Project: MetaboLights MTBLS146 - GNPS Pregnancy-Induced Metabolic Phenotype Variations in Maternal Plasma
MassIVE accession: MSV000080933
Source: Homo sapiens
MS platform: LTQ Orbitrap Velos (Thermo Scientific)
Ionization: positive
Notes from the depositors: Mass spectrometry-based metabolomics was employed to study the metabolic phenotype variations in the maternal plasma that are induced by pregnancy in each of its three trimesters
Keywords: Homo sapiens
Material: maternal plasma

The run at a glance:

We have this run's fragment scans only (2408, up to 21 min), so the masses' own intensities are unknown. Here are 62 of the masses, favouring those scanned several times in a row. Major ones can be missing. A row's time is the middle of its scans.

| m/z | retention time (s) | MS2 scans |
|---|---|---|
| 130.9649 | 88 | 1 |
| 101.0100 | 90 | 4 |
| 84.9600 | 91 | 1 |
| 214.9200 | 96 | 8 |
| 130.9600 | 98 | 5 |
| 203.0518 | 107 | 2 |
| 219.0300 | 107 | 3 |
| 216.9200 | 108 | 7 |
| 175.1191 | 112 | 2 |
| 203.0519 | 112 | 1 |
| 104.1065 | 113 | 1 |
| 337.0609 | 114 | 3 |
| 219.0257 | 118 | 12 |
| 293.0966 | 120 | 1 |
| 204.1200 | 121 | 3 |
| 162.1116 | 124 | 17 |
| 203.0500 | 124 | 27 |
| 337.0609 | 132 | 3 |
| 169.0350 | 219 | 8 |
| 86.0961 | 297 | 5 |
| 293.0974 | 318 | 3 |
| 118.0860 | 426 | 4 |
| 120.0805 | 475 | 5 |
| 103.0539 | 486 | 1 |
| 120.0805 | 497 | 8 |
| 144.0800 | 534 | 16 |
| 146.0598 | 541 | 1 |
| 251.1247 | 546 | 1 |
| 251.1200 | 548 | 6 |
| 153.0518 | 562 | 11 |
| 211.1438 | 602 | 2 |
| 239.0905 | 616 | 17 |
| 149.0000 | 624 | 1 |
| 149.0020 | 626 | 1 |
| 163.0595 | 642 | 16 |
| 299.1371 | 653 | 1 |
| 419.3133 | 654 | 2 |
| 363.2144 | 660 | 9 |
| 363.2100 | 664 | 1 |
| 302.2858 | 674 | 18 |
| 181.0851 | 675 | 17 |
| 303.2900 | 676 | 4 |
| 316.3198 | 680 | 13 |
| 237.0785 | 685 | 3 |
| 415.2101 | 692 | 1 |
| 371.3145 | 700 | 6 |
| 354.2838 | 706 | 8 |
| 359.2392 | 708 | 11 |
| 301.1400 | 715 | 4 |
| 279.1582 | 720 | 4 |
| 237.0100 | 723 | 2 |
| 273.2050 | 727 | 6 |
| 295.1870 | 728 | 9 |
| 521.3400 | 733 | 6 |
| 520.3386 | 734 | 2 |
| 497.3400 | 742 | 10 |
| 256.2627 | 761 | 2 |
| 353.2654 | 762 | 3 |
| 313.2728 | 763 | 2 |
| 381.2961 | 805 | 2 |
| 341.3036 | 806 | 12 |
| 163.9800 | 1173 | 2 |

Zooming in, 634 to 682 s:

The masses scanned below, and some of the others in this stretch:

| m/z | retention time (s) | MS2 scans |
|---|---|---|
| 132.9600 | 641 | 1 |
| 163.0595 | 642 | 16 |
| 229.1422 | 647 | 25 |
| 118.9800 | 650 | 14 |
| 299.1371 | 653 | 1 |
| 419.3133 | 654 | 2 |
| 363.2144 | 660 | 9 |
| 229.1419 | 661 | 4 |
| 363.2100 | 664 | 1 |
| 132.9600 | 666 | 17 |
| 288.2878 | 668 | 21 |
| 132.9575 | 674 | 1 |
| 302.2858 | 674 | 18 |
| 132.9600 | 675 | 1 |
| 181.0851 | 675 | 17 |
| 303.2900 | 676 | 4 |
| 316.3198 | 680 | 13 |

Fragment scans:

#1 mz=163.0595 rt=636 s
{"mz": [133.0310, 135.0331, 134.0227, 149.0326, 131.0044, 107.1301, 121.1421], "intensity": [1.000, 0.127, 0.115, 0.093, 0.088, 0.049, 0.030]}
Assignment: Tentative composition C6H11O5+. A better scan would help confirm this. Much of the strong signal is not assigned to this ion.

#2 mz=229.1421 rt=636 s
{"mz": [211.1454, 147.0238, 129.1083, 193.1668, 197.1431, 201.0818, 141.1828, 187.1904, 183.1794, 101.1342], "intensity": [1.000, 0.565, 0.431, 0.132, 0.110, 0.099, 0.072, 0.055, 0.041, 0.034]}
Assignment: Tentative composition C12H21O4+. A better scan would help confirm this. Much of the strong signal is not assigned to this ion.

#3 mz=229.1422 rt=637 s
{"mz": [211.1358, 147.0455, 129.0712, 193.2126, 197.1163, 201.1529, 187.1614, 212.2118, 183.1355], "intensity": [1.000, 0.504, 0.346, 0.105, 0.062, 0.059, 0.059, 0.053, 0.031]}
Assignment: Tentative composition C12H21O4+. A better scan would help confirm this. Much of the strong signal is not assigned to this ion.

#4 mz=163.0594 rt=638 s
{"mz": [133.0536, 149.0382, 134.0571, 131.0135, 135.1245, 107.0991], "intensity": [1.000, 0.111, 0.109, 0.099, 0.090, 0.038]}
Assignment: Tentative composition C6H11O5+. A better scan would help confirm this. Much of the strong signal is not assigned to this ion.

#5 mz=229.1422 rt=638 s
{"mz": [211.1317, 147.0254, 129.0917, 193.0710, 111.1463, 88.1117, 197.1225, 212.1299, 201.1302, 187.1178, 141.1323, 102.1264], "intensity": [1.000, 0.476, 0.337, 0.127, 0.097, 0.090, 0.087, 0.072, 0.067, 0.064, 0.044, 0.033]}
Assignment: Mass differences fit H2O to 211.1317. Tentative composition C12H21O4+. A better scan would help confirm this. Confidence 0.79.

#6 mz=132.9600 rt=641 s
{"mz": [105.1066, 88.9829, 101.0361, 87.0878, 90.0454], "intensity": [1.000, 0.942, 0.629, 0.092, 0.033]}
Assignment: Reads as inorganic or metal-containing ion. A better scan would help confirm this. Confidence 0.78.

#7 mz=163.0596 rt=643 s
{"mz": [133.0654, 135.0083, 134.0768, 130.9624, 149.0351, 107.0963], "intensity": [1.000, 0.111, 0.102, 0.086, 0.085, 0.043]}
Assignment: Tentative composition C6H11O5+. A better scan would help confirm this. Much of the strong signal is not assigned to this ion.

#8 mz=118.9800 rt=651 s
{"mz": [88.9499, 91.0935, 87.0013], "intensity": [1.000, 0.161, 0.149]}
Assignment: Reads as inorganic or metal-containing ion. A better scan would help confirm this. Confidence 0.78.

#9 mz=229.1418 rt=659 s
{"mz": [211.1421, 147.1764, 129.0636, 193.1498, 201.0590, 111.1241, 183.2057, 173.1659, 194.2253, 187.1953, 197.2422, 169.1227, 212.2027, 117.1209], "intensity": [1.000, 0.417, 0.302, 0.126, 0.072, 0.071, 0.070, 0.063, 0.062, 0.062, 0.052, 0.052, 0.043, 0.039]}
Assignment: Tentative composition C12H21O4+. A better scan would help confirm this. Much of the strong signal is not assigned to this ion.

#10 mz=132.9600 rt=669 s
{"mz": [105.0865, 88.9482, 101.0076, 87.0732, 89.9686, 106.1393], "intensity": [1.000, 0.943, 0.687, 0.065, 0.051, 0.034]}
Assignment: Reads as inorganic or metal-containing ion. A better scan would help confirm this. Confidence 0.78.

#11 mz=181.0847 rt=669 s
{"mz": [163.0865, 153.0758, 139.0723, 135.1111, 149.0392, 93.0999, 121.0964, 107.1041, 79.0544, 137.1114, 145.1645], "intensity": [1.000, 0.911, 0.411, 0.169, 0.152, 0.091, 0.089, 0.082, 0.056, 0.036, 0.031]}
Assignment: Tentative composition C10H13O3+. A better scan would help confirm this. Much of the strong signal is not assigned to this ion.

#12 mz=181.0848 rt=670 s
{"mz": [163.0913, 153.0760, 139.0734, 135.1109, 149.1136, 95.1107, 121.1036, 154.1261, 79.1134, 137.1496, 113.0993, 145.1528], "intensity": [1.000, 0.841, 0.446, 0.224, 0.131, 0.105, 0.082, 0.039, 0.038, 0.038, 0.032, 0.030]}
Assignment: Mass differences fit C2H2O to 139.0734. Tentative composition C10H13O3+. A better scan would help confirm this. Much of the strong signal is not assigned to this ion.

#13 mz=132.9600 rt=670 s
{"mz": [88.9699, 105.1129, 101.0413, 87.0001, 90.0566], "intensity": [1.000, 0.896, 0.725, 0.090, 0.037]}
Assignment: Reads as inorganic or metal-containing ion. A better scan would help confirm this. Confidence 0.78.

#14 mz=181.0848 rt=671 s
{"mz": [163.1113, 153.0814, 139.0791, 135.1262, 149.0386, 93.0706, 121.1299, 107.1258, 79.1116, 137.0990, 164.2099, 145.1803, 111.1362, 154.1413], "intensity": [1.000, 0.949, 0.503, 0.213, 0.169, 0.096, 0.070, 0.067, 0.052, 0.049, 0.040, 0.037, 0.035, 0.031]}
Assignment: Tentative composition C10H13O3+. A better scan would help confirm this. Much of the strong signal is not assigned to this ion.

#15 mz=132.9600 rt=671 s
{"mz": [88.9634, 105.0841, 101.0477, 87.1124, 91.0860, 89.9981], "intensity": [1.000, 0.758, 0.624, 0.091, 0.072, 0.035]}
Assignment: Reads as inorganic or metal-containing ion. A better scan would help confirm this. Confidence 0.78.

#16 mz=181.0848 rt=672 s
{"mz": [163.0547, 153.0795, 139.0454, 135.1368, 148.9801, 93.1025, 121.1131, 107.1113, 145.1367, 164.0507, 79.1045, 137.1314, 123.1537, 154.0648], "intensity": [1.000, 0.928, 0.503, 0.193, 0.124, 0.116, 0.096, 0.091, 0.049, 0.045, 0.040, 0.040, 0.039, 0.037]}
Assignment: Tentative composition C10H13O3+. A better scan would help confirm this. Much of the strong signal is not assigned to this ion.

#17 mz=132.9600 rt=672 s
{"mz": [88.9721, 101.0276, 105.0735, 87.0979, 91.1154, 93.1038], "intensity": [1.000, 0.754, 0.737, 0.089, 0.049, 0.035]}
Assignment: Reads as inorganic or metal-containing ion. A better scan would help confirm this. Confidence 0.78.

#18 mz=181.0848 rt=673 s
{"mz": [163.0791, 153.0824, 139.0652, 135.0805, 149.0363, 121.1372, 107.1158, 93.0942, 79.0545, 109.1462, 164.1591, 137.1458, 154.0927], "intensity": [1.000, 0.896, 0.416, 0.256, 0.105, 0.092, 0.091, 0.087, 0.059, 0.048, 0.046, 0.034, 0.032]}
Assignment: Mass differences fit CH2O2 to 135.0805. Tentative composition C10H13O3+. A better scan would help confirm this. Much of the strong signal is not assigned to this ion.

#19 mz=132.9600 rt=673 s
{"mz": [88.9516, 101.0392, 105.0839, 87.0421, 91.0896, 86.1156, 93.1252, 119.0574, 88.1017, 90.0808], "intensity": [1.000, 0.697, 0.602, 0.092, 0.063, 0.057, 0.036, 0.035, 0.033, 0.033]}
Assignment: Reads as inorganic or metal-containing ion. A better scan would help confirm this. Confidence 0.78.

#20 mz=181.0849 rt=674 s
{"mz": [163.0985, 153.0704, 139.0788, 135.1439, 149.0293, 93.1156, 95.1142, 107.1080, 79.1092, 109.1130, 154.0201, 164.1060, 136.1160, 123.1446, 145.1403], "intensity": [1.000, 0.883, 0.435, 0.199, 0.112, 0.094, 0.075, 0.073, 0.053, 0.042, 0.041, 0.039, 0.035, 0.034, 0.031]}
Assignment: Tentative composition C10H13O3+. A better scan would help confirm this. Much of the strong signal is not assigned to this ion.

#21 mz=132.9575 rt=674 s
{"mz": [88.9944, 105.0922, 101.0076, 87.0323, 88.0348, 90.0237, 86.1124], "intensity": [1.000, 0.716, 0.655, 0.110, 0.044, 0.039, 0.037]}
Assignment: Reads as inorganic or metal-containing ion. A better scan would help confirm this. Confidence 0.65.

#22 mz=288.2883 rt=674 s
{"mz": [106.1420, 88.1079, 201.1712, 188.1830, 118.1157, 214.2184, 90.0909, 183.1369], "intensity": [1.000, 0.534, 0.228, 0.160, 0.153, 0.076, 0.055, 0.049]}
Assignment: Tentative composition C17H38NO2+. A better scan would help confirm this. Much of the strong signal is not assigned to this ion.

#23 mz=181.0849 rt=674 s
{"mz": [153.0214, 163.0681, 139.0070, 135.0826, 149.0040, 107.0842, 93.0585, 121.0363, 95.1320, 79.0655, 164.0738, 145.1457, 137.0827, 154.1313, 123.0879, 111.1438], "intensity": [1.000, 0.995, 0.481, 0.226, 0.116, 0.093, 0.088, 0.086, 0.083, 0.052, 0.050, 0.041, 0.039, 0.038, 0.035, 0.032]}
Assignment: Tentative composition C10H13O3+. A better scan would help confirm this. Much of the strong signal is not assigned to this ion.

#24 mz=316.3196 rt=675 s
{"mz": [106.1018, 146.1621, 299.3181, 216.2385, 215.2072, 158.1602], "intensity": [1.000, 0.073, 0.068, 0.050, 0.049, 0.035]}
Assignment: Tentative composition C19H42NO2+. A better scan would help confirm this. Much of the strong signal is not assigned to this ion.

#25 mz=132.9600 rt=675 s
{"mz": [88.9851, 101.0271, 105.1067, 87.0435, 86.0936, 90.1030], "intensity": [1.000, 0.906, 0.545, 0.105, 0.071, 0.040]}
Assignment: Reads as inorganic or metal-containing ion. A better scan would help confirm this. Confidence 0.78.

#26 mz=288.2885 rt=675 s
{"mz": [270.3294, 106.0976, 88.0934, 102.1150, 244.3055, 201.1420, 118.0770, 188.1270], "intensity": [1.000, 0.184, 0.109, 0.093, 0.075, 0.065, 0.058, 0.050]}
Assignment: Tentative composition C17H38NO2+. A better scan would help confirm this. Much of the strong signal is not assigned to this ion.

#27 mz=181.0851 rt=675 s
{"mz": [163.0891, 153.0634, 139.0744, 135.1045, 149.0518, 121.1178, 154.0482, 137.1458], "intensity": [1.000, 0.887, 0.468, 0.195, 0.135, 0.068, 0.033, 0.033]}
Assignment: Mass differences fit C2H2O to 139.0744. Tentative composition C10H13O3+. A better scan would help confirm this. Much of the strong signal is not assigned to this ion.

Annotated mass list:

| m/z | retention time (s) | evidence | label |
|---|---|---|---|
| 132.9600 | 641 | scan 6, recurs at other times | probably an inorganic or metal-containing ion (perhaps background, or a peak's tail) |
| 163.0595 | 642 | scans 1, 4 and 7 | tentatively C6H11O5+ (the spectrum may be mixed) |
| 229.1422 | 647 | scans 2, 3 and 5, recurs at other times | tentatively C12H21O4+ (the spectrum may be mixed) (perhaps background, or a peak's tail) |
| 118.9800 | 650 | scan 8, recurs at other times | probably an inorganic or metal-containing ion (perhaps background, or a peak's tail) |
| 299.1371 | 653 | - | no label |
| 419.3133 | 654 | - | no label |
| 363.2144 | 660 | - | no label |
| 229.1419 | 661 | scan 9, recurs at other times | tentatively C12H21O4+ (the spectrum may be mixed) (perhaps background, or a peak's tail) |
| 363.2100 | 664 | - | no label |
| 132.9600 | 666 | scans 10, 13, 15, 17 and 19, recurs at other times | probably an inorganic or metal-containing ion (perhaps background, or a peak's tail) |
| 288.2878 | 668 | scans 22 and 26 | tentatively C17H38NO2+ (the spectrum may be mixed) |
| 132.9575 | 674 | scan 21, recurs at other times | probably an inorganic or metal-containing ion (perhaps background, or a peak's tail) |
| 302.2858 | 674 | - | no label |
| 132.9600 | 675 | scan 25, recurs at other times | probably an inorganic or metal-containing ion (perhaps background, or a peak's tail) |
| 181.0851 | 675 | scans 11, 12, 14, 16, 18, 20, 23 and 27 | tentatively C10H13O3+ (the spectrum may be mixed) |
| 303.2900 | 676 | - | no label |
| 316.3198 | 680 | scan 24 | tentatively C19H42NO2+ (the spectrum may be mixed) |